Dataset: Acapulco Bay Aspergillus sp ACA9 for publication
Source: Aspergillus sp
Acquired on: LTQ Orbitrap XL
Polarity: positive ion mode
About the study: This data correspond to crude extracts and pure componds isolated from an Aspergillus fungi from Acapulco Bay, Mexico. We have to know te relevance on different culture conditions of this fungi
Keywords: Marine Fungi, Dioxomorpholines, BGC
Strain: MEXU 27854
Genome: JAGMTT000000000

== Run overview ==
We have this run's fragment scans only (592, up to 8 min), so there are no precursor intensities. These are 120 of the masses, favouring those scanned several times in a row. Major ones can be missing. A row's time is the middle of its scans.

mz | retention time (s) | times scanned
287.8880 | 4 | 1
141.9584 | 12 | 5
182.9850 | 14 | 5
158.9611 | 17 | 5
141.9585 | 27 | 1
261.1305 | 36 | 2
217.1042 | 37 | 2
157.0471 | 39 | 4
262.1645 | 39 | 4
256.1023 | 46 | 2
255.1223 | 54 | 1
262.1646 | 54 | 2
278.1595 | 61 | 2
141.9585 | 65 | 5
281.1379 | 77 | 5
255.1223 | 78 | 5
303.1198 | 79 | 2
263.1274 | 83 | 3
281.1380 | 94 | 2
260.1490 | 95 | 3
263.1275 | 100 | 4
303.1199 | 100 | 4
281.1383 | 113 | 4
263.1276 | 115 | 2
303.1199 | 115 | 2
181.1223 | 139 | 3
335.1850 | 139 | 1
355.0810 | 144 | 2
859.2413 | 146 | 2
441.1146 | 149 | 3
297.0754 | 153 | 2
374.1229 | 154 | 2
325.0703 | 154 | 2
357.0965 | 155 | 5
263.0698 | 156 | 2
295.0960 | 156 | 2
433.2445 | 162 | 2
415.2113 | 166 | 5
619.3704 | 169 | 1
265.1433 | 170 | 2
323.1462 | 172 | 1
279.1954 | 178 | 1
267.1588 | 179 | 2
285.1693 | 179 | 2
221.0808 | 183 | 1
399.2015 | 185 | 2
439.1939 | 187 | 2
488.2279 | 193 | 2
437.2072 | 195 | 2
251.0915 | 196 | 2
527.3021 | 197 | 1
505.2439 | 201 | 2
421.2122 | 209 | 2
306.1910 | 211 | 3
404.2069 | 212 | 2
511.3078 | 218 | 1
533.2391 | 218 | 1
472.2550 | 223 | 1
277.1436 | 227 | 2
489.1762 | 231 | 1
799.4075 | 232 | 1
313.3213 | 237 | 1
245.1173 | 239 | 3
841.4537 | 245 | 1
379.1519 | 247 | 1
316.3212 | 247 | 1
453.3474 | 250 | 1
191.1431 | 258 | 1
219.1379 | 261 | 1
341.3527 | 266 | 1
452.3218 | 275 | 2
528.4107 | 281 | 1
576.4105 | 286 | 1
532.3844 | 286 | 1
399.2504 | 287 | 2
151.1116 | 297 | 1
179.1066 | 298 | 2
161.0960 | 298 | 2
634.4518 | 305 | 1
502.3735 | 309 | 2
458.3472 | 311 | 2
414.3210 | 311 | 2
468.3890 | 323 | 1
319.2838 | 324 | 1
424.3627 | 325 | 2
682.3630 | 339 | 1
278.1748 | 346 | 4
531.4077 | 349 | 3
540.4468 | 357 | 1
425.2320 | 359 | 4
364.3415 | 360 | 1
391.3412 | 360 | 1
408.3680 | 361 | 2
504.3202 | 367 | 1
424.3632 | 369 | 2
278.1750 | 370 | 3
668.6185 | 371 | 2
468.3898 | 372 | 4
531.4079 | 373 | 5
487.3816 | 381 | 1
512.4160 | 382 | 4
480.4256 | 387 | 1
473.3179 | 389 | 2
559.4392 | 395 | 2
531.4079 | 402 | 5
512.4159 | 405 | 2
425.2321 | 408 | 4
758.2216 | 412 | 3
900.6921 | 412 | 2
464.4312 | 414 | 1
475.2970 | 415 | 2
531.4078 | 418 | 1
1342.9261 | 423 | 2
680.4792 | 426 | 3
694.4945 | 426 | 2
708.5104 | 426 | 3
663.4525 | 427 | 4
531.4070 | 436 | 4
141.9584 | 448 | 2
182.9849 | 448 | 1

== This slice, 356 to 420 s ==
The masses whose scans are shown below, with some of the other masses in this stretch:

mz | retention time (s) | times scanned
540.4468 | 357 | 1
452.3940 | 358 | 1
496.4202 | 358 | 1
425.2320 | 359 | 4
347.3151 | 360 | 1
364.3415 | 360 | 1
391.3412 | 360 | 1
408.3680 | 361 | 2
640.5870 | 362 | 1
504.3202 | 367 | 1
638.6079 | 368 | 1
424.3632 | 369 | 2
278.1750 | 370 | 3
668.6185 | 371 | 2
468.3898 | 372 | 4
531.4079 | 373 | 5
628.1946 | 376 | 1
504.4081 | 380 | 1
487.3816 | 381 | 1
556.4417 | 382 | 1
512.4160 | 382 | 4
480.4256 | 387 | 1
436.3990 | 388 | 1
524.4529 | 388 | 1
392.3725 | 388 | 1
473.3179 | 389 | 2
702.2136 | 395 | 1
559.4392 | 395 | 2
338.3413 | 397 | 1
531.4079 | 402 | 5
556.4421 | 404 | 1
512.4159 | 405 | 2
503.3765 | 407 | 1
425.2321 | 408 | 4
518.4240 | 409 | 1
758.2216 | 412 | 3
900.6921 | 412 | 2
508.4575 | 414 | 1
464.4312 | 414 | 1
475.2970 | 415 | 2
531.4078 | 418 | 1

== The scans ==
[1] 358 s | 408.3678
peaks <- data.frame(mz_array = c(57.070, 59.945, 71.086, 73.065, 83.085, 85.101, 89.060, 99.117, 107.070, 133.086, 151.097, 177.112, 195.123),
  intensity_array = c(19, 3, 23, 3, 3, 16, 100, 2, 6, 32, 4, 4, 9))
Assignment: Tentatively 2-[2-[2-(2-tetradecoxyethoxy)ethoxy]ethoxy]ethanol, CCCCCCCCCCCCCCOCCOCCOCCOCCO or a related isomer (C22H46O5, [M+NH4]+). Confidence 0.62. Likely class: Organooxygen compounds.
Peak formulas, by exact mass: 57.070 C4H9+; 71.086 C5H11+; 85.101 C6H13+; 107.070 C4H11O3+; 195.123 C8H19O5+

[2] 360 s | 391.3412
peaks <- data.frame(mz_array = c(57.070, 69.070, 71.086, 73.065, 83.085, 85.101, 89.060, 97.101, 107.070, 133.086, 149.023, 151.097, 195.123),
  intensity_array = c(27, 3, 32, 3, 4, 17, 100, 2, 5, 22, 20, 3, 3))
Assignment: Comes out with scan 1, and the two masses fit one molecule, C22H46O5, as [M+NH4]+ there and [M+H]+ here. Tentatively 2-[2-[2-(2-tetradecoxyethoxy)ethoxy]ethoxy]ethanol, CCCCCCCCCCCCCCOCCOCCOCCOCCO or a related isomer (C22H46O5, [M+H]+). Confidence 0.65.
Peak formulas, by exact mass: 57.070 C4H9+; 71.086 C5H11+; 85.101 C6H13+; 107.070 C4H11O3+

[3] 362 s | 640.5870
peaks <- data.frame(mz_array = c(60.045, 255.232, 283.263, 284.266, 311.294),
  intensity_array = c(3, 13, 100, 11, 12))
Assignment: Ion formula probably C39H78NO5+.
Peak formulas, by exact mass: 255.232 C16H31O2+; 283.263 C18H35O2+; 311.294 C20H39O2+

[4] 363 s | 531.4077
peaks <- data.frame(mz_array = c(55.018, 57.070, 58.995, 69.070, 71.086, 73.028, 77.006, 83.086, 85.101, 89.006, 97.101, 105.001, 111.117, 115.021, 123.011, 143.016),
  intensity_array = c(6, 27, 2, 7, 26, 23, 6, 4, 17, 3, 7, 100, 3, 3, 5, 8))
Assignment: Likely CCCCCCCCCCCCOC(=O)CCSCCC(=O)OCCCCCCC(O)CCCCC or a close isomer (C30H58O5S, [M+H]+). Confidence 0.86.
Peak formulas, by exact mass: 55.018 C3H3O+; 57.070 C4H9+; 69.070 C5H9+; 71.086 C5H11+; 73.028 C3H5O2+; 77.006 C2H5OS+; 85.101 C6H13+; 97.101 C7H13+; 105.001 C3H5O2S+; 123.011 C3H7O3S+; 143.016 C6H7O2S+

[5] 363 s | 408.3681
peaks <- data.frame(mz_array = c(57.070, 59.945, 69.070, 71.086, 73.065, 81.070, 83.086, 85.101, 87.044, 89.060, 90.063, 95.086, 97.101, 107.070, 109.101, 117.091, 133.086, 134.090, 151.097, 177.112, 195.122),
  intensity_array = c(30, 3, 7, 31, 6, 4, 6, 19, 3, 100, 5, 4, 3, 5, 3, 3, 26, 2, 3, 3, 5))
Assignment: Tentatively 2-[2-[2-(2-tetradecoxyethoxy)ethoxy]ethoxy]ethanol, CCCCCCCCCCCCCCOCCOCCOCCOCCO or a related isomer (C22H46O5, [M+NH4]+). Confidence 0.56. Likely class: Organooxygen compounds.
Peak formulas, by exact mass: 57.070 C4H9+; 69.070 C5H9+; 71.086 C5H11+; 73.065 C4H9O+; 83.086 C6H11+; 85.101 C6H13+; 95.086 C7H11+; 107.070 C4H11O3+; 195.122 C8H19O5+

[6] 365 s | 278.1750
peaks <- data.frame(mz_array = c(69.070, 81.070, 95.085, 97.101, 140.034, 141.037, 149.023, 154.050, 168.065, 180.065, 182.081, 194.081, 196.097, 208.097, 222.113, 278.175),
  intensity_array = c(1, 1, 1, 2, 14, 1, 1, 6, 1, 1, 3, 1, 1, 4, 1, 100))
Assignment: Likely formula C16H23NO3 ([M+H]+, ion C16H24NO3+). Confidence 0.89.
Ranked candidates for C16H23NO3 [M+H]+: Cordypyridone B, C=CC1(C)CC(C)CC(C)C1c1c(O)ccn(O)c1=O (33%); CC1CC(C)C2c3c(ccn(O)c3=O)OC(C)C2(C)C1 (16%); C=CCC1CC(C)CC(C)C1c1c(O)ccn(O)c1=O (12%); Hypocrellutin A, CC1CC(C)C2c3c(ccn(O)c3=O)OC(C)(C1)C2C (10%); other (29%)
Peak formulas, by exact mass: 69.070 C5H9+; 81.070 C6H9+; 95.085 C7H11+; 97.101 C7H13+; 140.034 C6H6NO3+; 149.023 C8H5O3+; 154.050 C7H8NO3+; 168.065 C8H10NO3+; 180.065 C9H10NO3+ loss of C7H14; 182.081 C9H12NO3+ loss of C7H12; 194.081 C10H12NO3+ loss of C6H12; 208.097 C11H14NO3+ loss of C5H10; 222.113 C12H16NO3+ loss of C4H8; 278.175 precursor

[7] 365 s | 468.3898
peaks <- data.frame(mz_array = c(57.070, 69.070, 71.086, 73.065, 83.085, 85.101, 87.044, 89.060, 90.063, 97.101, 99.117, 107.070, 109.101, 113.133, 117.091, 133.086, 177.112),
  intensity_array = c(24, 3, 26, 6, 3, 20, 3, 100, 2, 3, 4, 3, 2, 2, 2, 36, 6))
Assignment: Likely formula C24H50O7 ([M+NH4]+, ion C24H54NO7+). Confidence 0.98.
Ranked candidates for C24H50O7 [M+NH4]+: Hexaethylene glycol monododecyl ether, CCCCCCCCCCCCOCCOCCOCCOCCOCCOCCO (55%); other (45%)
Peak formulas, by exact mass: 57.070 C4H9+; 71.086 C5H11+; 73.065 C4H9O+; 85.101 C6H13+

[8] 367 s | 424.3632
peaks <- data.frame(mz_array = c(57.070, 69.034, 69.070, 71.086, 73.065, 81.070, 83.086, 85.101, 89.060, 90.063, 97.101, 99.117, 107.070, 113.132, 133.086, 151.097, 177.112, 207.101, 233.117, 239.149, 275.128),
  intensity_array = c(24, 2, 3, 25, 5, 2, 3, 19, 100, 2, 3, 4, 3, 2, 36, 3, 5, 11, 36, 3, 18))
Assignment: [M+NH4]+ of C22H46O6: Laureth-5, CCCCCCCCCCCCOCCOCCOCCOCCOCCO, or an isomer much like it. Confidence 0.91.
Ranked candidates for C22H46O6 [M+NH4]+: Laureth-5, CCCCCCCCCCCCOCCOCCOCCOCCOCCO (33%); CCCCCC(C)CCCCCOCCOCCOCCOCCOCCO (7%); CCCCCCCCC(C)CCOCCOCCOCCOCCOCCO (6%); CCCCCCC(C)CCCCOCCOCCOCCOCCOCCO (3%); other (51%)
Peak formulas, by exact mass: 57.070 C4H9+; 71.086 C5H11+; 73.065 C4H9O+; 85.101 C6H13+

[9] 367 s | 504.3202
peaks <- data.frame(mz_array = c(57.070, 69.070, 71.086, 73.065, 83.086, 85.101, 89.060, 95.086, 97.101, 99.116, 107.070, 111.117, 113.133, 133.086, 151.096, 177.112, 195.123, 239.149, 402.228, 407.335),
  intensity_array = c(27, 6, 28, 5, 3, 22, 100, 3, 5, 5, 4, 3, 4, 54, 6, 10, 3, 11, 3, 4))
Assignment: Tentatively C12-alkyl-5-ethoxy-sulfate, CCCCCCCCCCCCOCCOCCOCCOCCOCCOS(=O)(=O)O or a related isomer (C22H46O9S, [M+NH4]+). Confidence 0.66.
Peak formulas, by exact mass: 57.070 C4H9+; 69.070 C5H9+; 71.086 C5H11+; 73.065 C4H9O+; 85.101 C6H13+; 89.060 C4H9O2+; 97.101 C7H13+; 99.116 C7H15+; 107.070 C4H11O3+; 113.133 C8H17+; 133.086 C6H13O3+; 151.096 C6H15O4+; 177.112 C8H17O4+; 239.149 C10H23O6+

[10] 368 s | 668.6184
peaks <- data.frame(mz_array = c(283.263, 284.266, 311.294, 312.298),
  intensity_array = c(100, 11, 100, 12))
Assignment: Ion formula probably C41H82NO5+.
Peak formulas, by exact mass: 283.263 C18H35O2+; 311.294 C20H39O2+

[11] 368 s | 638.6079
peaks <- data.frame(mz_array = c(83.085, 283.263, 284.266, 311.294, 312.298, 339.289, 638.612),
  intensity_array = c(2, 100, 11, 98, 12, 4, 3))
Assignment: The ion is C40H80NO4+. Confidence 0.95.
Peak formulas, by exact mass: 283.263 C18H35O2+; 311.294 C20H39O2+; 339.289 C21H39O3+; 638.612 precursor

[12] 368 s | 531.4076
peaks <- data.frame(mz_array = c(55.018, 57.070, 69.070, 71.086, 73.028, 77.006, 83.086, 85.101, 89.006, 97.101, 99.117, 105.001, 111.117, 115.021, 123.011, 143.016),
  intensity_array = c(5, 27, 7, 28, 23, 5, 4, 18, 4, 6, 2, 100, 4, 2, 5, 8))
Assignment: Likely CCCCCCCCCCCCOC(=O)CCSCCC(=O)OCCCCCCC(O)CCCCC or a close isomer (C30H58O5S, [M+H]+). Confidence 0.86. Likely class: Carboxylic acids and derivatives.
Peak formulas, by exact mass: 55.018 C3H3O+; 57.070 C4H9+; 69.070 C5H9+; 71.086 C5H11+; 73.028 C3H5O2+; 77.006 C2H5OS+; 85.101 C6H13+; 97.101 C7H13+; 105.001 C3H5O2S+; 111.117 C8H15+; 123.011 C3H7O3S+; 143.016 C6H7O2S+

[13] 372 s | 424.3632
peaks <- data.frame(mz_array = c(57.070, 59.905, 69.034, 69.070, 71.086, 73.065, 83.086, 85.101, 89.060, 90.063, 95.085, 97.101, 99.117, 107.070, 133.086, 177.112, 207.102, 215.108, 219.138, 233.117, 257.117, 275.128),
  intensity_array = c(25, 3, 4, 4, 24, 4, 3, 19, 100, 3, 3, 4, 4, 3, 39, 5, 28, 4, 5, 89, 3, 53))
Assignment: Tentatively Laureth-5, CCCCCCCCCCCCOCCOCCOCCOCCOCCO or a related isomer (C22H46O6, [M+NH4]+). Confidence 0.65. Likely class: Organooxygen compounds.
Ranked candidates for C22H46O6 [M+NH4]+: Laureth-5, CCCCCCCCCCCCOCCOCCOCCOCCOCCO (32%); CCCCCCCC(C)CCCOCCOCCOCCOCCOCCO (12%); CCCCCCCCC(CC)COCCOCCOCCOCCOCCO (4%); CCCCCCCCCC(C)COCCOCCOCCOCCOCCO (3%); CCCCCCCCCCCCC(O)COCCOCCOCCOCCO (3%); other (46%)
Peak formulas, by exact mass: 57.070 C4H9+; 69.034 C4H5O+; 71.086 C5H11+; 73.065 C4H9O+; 85.101 C6H13+

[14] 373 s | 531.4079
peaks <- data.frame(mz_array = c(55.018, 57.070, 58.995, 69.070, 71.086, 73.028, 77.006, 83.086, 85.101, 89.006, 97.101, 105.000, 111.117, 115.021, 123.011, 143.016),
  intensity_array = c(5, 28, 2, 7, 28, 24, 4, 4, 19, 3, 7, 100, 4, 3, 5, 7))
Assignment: Likely CCCCCCCCCCCCOC(=O)CCSCCC(=O)OCCCCCCC(O)CCCCC or a close isomer (C30H58O5S, [M+H]+). Confidence 0.86. Likely class: Carboxylic acids and derivatives.
Peak formulas, by exact mass: 55.018 C3H3O+; 57.070 C4H9+; 69.070 C5H9+; 71.086 C5H11+; 73.028 C3H5O2+; 77.006 C2H5OS+; 83.086 C6H11+; 85.101 C6H13+; 97.101 C7H13+; 105.000 C3H5O2S+; 123.011 C3H7O3S+; 143.016 C6H7O2S+

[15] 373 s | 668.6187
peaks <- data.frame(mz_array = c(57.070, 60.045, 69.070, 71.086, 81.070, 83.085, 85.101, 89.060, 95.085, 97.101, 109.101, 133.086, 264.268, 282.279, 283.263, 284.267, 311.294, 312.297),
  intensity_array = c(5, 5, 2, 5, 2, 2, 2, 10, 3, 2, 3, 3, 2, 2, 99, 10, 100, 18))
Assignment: Ion formula probably C41H82NO5+.
Peak formulas, by exact mass: 57.070 C4H9+; 71.086 C5H11+; 283.263 C18H35O2+; 311.294 C20H39O2+

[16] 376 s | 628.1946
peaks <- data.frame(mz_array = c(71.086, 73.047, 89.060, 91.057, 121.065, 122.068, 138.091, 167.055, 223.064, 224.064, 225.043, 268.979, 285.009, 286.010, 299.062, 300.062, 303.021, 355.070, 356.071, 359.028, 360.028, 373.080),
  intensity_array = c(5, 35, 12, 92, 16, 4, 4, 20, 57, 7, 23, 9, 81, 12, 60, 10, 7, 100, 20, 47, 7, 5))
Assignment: Reads as siloxane background ion. Confidence 0.95.

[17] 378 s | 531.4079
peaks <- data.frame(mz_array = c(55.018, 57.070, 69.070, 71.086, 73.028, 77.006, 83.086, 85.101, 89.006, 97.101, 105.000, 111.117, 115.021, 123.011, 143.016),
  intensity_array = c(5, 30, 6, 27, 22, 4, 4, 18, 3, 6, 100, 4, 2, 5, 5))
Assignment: Likely CCCCCCCCCCCCOC(=O)CCSCCC(=O)OCCCCCCC(O)CCCCC or a close isomer (C30H58O5S, [M+H]+). Confidence 0.86. Likely class: Carboxylic acids and derivatives.
Peak formulas, by exact mass: 55.018 C3H3O+; 57.070 C4H9+; 69.070 C5H9+; 71.086 C5H11+; 73.028 C3H5O2+; 77.006 C2H5OS+; 85.101 C6H13+; 97.101 C7H13+; 105.000 C3H5O2S+; 111.117 C8H15+; 123.011 C3H7O3S+; 143.016 C6H7O2S+

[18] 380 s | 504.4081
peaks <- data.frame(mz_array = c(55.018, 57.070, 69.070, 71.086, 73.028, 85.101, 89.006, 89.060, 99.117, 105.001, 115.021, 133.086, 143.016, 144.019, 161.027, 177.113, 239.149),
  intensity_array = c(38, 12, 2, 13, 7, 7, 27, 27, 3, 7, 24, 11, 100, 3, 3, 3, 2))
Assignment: Ion formula probably C28H58NO4S+. This ion alone may not settle the call. Confidence 0.86.
Peak formulas, by exact mass: 55.018 C3H3O+; 57.070 C4H9+; 71.086 C5H11+; 73.028 C3H5O2+; 85.101 C6H13+; 89.006 C3H5OS+; 105.001 C3H5O2S+; 115.021 C5H7OS+; 143.016 C6H7O2S+

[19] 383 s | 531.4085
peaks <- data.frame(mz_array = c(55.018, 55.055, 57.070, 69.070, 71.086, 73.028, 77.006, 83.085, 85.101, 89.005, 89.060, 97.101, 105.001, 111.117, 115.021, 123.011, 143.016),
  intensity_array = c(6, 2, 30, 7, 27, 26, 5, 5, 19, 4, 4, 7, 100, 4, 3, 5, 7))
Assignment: Likely CCCCCCCCCCCCOC(=O)CCSCCC(=O)OCCCCCCC(O)CCCCC or a close isomer (C30H58O5S, [M+H]+). Confidence 0.86.
Peak formulas, by exact mass: 55.018 C3H3O+; 57.070 C4H9+; 69.070 C5H9+; 71.086 C5H11+; 73.028 C3H5O2+; 77.006 C2H5OS+; 83.085 C6H11+; 85.101 C6H13+; 97.101 C7H13+; 105.001 C3H5O2S+; 123.011 C3H7O3S+; 143.016 C6H7O2S+

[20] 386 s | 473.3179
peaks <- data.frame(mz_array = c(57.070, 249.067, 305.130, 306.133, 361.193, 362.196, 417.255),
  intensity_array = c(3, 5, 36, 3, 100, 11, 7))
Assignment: Likely formula C29H45O3P ([M+H]+, ion C29H46O3P+). Confidence 0.76.
Peak formulas, by exact mass: 249.067 C13H14O3P+; 305.130 C17H22O3P+; 361.193 C21H30O3P+; 417.255 C25H38O3P+ loss of C4H8

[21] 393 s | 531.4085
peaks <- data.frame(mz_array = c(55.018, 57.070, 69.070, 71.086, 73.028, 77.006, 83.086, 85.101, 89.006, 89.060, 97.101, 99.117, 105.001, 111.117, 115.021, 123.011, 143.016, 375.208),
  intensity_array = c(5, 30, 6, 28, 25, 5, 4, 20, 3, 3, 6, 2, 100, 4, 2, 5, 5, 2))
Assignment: Likely CCCCCCCCCCCCOC(=O)CCSCCC(=O)OCCCCCCC(O)CCCCC or a close isomer (C30H58O5S, [M+H]+). Confidence 0.86. Likely class: Carboxylic acids and derivatives.
Peak formulas, by exact mass: 55.018 C3H3O+; 57.070 C4H9+; 69.070 C5H9+; 71.086 C5H11+; 73.028 C3H5O2+; 77.006 C2H5OS+; 83.086 C6H11+; 85.101 C6H13+; 97.101 C7H13+; 105.001 C3H5O2S+; 123.011 C3H7O3S+; 143.016 C6H7O2S+

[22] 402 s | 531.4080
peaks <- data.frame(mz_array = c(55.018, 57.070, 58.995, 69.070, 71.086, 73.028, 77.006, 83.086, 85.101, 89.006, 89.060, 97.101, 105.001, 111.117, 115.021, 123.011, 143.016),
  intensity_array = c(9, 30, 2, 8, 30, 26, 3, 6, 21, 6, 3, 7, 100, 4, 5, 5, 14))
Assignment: Likely CCCCCCCCCCCCOC(=O)CCSCCC(=O)OCCCCCCC(O)CCCCC or a close isomer (C30H58O5S, [M+H]+). Confidence 0.86. Likely class: Carboxylic acids and derivatives.
Peak formulas, by exact mass: 55.018 C3H3O+; 57.070 C4H9+; 69.070 C5H9+; 71.086 C5H11+; 73.028 C3H5O2+; 83.086 C6H11+; 85.101 C6H13+; 89.006 C3H5OS+; 97.101 C7H13+; 105.001 C3H5O2S+; 111.117 C8H15+; 115.021 C5H7OS+; 123.011 C3H7O3S+; 143.016 C6H7O2S+

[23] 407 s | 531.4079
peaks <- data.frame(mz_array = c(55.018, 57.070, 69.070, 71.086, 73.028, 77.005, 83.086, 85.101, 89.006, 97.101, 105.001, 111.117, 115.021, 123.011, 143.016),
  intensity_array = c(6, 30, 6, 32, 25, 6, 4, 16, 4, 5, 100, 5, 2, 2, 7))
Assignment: Likely CCCCCCCCCCCCOC(=O)CCSCCC(=O)OCCCCCCC(O)CCCCC or a close isomer (C30H58O5S, [M+H]+). Confidence 0.86. Likely class: Carboxylic acids and derivatives.
Peak formulas, by exact mass: 55.018 C3H3O+; 57.070 C4H9+; 69.070 C5H9+; 71.086 C5H11+; 73.028 C3H5O2+; 77.005 C2H5OS+; 85.101 C6H13+; 89.006 C3H5OS+; 97.101 C7H13+; 105.001 C3H5O2S+; 111.117 C8H15+; 143.016 C6H7O2S+

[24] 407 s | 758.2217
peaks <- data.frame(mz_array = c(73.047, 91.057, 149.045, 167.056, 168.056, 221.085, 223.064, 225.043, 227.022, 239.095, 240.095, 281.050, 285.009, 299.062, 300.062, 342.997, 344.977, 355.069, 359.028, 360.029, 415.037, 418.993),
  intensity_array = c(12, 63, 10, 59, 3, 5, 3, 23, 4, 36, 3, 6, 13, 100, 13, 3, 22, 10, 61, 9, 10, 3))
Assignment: Reads as siloxane background ion. Confidence 0.95.

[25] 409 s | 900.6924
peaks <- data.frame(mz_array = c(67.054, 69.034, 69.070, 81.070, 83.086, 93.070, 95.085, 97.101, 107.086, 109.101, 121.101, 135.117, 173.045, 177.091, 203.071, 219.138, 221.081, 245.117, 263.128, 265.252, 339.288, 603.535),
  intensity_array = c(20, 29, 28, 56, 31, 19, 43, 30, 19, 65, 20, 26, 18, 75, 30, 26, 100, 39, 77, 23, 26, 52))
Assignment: Fragments with one fitting formula: 135.117 C10H15+, 121.101 C9H13+, 109.101 C8H13+, 107.086 C8H11+, 97.101 C7H13+, 95.085 C7H11+, 93.070 C7H9+, 83.086 C6H11+, 81.070 C6H9+, 69.070 C5H9+, 69.034 C4H5O+, 67.054 C5H7+.

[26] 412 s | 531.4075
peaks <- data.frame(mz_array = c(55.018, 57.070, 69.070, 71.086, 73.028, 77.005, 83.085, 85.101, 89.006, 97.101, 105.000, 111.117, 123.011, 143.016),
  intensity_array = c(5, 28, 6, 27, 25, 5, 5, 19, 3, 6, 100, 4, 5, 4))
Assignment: Likely CCCCCCCCCCCCOC(=O)CCSCCC(=O)OCCCCCCC(O)CCCCC or a close isomer (C30H58O5S, [M+H]+). Confidence 0.87. Likely class: Carboxylic acids and derivatives.
Peak formulas, by exact mass: 55.018 C3H3O+; 57.070 C4H9+; 69.070 C5H9+; 71.086 C5H11+; 73.028 C3H5O2+; 77.005 C2H5OS+; 83.085 C6H11+; 85.101 C6H13+; 97.101 C7H13+; 105.000 C3H5O2S+; 123.011 C3H7O3S+

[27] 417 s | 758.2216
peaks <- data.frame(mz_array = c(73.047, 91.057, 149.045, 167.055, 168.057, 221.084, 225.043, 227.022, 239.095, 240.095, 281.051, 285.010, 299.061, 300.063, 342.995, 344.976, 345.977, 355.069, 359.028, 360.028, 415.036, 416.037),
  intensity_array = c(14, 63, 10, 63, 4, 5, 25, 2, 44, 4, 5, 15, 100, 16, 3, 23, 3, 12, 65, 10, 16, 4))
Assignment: Reads as siloxane background ion. Confidence 0.95.

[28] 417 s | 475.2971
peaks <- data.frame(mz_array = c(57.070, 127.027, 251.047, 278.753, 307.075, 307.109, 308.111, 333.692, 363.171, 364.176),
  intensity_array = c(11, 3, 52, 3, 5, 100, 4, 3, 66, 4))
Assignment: Tentatively bis(2,4-ditert-butylphenyl) hydrogen phosphate, CC(C)(C)c1ccc(OP(=O)(O)Oc2ccc(C(C)(C)C)cc2C(C)(C)C)c(C(C)(C)C)c1 (C28H43O4P, [M+H]+). Confidence 0.57. Likely class: Organic phosphoric acids and derivatives.
Ranked candidates for C28H43O4P [M+H]+: bis(2,4-ditert-butylphenyl) hydrogen phosphate, CC(C)(C)c1ccc(OP(=O)(O)Oc2ccc(C(C)(C)C)cc2C(C)(C)C)c(C(C)(C)C)c1 (57%); other (43%)
Peak formulas, by exact mass: 57.070 C4H9+; 251.047 C12H12O4P+; 307.109 C16H20O4P+; 363.171 C20H28O4P+

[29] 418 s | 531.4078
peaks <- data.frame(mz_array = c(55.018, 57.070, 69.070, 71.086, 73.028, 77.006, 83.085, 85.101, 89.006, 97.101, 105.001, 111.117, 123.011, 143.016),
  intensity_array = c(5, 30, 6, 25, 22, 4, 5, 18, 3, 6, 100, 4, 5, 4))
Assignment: Likely CCCCCCCCCCCCOC(=O)CCSCCC(=O)OCCCCCCC(O)CCCCC or a close isomer (C30H58O5S, [M+H]+). Confidence 0.87. Likely class: Carboxylic acids and derivatives.
Peak formulas, by exact mass: 55.018 C3H3O+; 57.070 C4H9+; 69.070 C5H9+; 71.086 C5H11+; 73.028 C3H5O2+; 77.006 C2H5OS+; 83.085 C6H11+; 85.101 C6H13+; 97.101 C7H13+; 105.001 C3H5O2S+; 123.011 C3H7O3S+; 143.016 C6H7O2S+

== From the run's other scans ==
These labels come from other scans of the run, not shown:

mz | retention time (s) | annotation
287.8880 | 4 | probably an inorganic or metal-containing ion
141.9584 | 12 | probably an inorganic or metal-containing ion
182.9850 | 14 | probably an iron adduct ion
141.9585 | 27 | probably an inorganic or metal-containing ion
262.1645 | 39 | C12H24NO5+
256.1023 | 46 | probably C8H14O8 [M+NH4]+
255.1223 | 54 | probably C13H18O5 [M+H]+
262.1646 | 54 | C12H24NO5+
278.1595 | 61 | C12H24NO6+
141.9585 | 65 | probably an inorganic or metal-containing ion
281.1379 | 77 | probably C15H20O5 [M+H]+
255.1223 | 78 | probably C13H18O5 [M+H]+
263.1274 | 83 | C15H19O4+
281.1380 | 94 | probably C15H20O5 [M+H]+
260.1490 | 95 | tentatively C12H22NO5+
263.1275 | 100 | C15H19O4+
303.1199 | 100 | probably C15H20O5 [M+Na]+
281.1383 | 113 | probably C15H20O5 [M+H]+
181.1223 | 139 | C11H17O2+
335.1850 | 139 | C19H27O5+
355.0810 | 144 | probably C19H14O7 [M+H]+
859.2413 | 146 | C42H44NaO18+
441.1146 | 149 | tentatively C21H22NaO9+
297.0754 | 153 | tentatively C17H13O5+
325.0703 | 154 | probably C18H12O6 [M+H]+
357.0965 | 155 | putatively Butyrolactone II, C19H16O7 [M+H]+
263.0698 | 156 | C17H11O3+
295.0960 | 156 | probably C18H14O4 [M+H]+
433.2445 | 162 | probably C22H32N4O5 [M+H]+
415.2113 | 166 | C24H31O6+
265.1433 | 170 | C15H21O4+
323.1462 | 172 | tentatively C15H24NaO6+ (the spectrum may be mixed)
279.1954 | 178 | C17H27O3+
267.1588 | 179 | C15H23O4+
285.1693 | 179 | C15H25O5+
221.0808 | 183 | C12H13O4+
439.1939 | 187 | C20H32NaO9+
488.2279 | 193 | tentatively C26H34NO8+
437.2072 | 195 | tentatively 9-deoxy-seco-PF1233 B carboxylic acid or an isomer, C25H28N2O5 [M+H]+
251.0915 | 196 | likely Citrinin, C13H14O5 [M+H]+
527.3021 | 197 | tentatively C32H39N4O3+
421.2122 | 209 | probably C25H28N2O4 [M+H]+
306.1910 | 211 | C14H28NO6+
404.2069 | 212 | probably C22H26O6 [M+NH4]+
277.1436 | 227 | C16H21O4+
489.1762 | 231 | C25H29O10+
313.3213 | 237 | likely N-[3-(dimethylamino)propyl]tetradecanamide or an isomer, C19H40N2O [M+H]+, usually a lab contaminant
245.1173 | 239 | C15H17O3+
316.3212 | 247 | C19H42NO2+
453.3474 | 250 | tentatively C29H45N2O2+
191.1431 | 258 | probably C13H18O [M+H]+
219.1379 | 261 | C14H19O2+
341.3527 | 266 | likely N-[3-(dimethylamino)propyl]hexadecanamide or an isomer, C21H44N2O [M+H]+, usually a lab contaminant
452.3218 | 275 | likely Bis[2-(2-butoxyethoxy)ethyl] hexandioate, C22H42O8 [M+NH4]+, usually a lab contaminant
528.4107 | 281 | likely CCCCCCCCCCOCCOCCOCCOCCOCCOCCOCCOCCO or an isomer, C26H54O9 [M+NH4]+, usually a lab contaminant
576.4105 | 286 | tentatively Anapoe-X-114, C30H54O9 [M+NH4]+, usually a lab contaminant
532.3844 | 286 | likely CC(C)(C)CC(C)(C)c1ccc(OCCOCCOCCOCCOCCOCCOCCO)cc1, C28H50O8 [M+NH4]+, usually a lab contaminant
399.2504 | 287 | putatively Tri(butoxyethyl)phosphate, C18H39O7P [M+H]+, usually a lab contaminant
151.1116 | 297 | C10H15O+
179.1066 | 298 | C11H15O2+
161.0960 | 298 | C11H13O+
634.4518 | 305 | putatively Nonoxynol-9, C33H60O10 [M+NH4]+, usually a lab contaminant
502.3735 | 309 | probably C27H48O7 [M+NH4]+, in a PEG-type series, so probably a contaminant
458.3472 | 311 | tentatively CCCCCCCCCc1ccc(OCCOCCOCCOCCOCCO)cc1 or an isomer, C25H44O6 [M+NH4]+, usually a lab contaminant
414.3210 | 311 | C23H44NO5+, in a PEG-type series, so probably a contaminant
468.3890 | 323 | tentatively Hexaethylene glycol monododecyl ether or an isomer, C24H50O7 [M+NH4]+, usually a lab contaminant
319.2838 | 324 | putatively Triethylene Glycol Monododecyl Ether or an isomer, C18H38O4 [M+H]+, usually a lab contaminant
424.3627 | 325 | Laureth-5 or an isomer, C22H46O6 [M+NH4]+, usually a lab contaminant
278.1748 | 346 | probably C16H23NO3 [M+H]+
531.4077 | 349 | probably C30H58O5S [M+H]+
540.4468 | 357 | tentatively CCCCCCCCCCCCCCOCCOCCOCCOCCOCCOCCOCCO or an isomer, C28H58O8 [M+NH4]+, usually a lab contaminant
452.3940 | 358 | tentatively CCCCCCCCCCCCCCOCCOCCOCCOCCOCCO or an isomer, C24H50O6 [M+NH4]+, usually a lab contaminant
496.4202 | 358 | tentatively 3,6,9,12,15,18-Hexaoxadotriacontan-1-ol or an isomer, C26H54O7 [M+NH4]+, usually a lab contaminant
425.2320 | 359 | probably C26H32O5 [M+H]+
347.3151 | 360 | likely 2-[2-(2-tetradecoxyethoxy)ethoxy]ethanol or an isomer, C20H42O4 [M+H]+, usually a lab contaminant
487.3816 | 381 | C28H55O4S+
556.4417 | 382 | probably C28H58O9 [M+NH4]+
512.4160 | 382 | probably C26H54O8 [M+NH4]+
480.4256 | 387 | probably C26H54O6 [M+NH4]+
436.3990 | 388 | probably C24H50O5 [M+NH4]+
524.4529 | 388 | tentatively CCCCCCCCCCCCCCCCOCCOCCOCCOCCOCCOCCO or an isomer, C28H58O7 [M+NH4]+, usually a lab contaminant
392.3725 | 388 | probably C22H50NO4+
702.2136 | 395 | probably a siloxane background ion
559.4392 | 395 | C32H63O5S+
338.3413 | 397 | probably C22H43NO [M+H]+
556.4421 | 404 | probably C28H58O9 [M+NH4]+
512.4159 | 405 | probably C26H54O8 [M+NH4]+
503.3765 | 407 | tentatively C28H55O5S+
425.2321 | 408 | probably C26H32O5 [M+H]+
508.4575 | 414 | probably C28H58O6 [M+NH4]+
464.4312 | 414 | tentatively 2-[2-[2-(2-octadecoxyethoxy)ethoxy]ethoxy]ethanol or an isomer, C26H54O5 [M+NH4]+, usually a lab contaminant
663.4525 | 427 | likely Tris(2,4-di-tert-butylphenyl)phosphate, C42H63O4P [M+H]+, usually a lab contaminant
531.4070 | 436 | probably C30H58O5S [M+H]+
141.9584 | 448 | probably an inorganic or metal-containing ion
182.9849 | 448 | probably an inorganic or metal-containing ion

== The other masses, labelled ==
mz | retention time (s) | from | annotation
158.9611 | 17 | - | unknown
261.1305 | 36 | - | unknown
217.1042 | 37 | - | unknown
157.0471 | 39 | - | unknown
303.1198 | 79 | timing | probably [M+Na]+ of the molecule that gives 281.1379 (C15H20O5)
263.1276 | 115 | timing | probably [M+H-H2O]+ of the molecule that gives 281.1383 (C15H20O5)
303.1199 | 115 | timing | probably [M+Na]+ of the molecule that gives 281.1383 (C15H20O5)
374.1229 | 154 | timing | probably [M+NH4]+ of the molecule that gives 357.0965 (putatively Butyrolactone II)
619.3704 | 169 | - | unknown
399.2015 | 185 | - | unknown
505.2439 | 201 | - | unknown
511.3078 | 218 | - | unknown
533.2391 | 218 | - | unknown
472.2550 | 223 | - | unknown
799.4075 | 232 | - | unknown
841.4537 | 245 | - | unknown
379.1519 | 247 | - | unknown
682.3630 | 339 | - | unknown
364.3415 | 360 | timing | probably [M+NH4]+ of the molecule that gives 347.3151 (likely 2-[2-(2-tetradecoxyethoxy)ethoxy]ethanol or an isomer), usually a lab contaminant
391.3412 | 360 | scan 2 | tentatively 2-[2-[2-(2-tetradecoxyethoxy)ethoxy]ethoxy]ethanol or an isomer, C22H46O5 [M+H]+, usually a lab contaminant
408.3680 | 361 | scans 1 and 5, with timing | probably [M+NH4]+ of the molecule that gives 391.3412 (C22H46O5), usually a lab contaminant
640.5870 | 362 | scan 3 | tentatively C39H78NO5+
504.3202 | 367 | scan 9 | tentatively C12-alkyl-5-ethoxy-sulfate or an isomer, C22H46O9S [M+NH4]+, usually a lab contaminant
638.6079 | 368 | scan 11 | C40H80NO4+
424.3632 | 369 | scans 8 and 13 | Laureth-5 or an isomer, C22H46O6 [M+NH4]+, usually a lab contaminant
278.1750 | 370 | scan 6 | probably C16H23NO3 [M+H]+
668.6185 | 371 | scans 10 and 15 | tentatively C41H82NO5+
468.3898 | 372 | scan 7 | probably C24H50O7 [M+NH4]+
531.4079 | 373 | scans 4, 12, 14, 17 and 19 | likely CCCCCCCCCCCCOC(=O)CCSCCC(=O)OCCCCCCC(O)CCCCC or an isomer, C30H58O5S [M+H]+, usually a lab contaminant
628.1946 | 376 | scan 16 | probably a siloxane background ion
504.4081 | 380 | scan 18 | tentatively C28H58NO4S+
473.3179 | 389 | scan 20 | probably C29H45O3P [M+H]+
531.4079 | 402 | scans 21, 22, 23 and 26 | likely CCCCCCCCCCCCOC(=O)CCSCCC(=O)OCCCCCCC(O)CCCCC or an isomer, C30H58O5S [M+H]+, usually a lab contaminant
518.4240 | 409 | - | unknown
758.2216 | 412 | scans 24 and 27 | probably a siloxane background ion
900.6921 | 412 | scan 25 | unknown
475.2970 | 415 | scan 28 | tentatively bis(2,4-ditert-butylphenyl) hydrogen phosphate, C28H43O4P [M+H]+, usually a lab contaminant
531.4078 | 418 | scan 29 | likely CCCCCCCCCCCCOC(=O)CCSCCC(=O)OCCCCCCC(O)CCCCC or an isomer, C30H58O5S [M+H]+, usually a lab contaminant
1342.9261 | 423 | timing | probably [2M+NH4]+ of the molecule that gives 663.4525 (likely Tris(2,4-di-tert-butylphenyl)phosphate), usually a lab contaminant
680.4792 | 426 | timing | probably [M+NH4]+ of the molecule that gives 663.4525 (likely Tris(2,4-di-tert-butylphenyl)phosphate), usually a lab contaminant
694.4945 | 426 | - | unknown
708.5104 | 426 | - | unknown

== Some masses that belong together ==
- At 77 s, 2 masses probably come from one molecule, C15H20O5: 281.1379 [M+H]+ and 303.1198 [M+Na]+.
- At 113 s, 3 masses probably come from one molecule, C15H20O5: 281.1383 [M+H]+, 303.1199 [M+Na]+ and 263.1276 [M+H-H2O]+.
- At 155 s, 2 masses probably come from one molecule, putatively Butyrolactone II (C19H16O7): 357.0965 [M+H]+ and 374.1229 [M+NH4]+.
- At 360 s, 2 masses probably come from one molecule, likely 2-[2-(2-tetradecoxyethoxy)ethoxy]ethanol or an isomer (C20H42O4), usually a lab contaminant: 347.3151 [M+H]+ and 364.3415 [M+NH4]+.
- At 360 s, 2 masses probably come from one molecule, tentatively 2-[2-[2-(2-tetradecoxyethoxy)ethoxy]ethoxy]ethanol or an isomer (C22H46O5), usually a lab contaminant: 391.3412 [M+H]+ and 408.3680 [M+NH4]+.
- At 427 s, 3 masses probably come from one molecule, likely Tris(2,4-di-tert-butylphenyl)phosphate (C42H63O4P), usually a lab contaminant: 663.4525 [M+H]+, 680.4792 [M+NH4]+ and 1342.9261 [2M+NH4]+.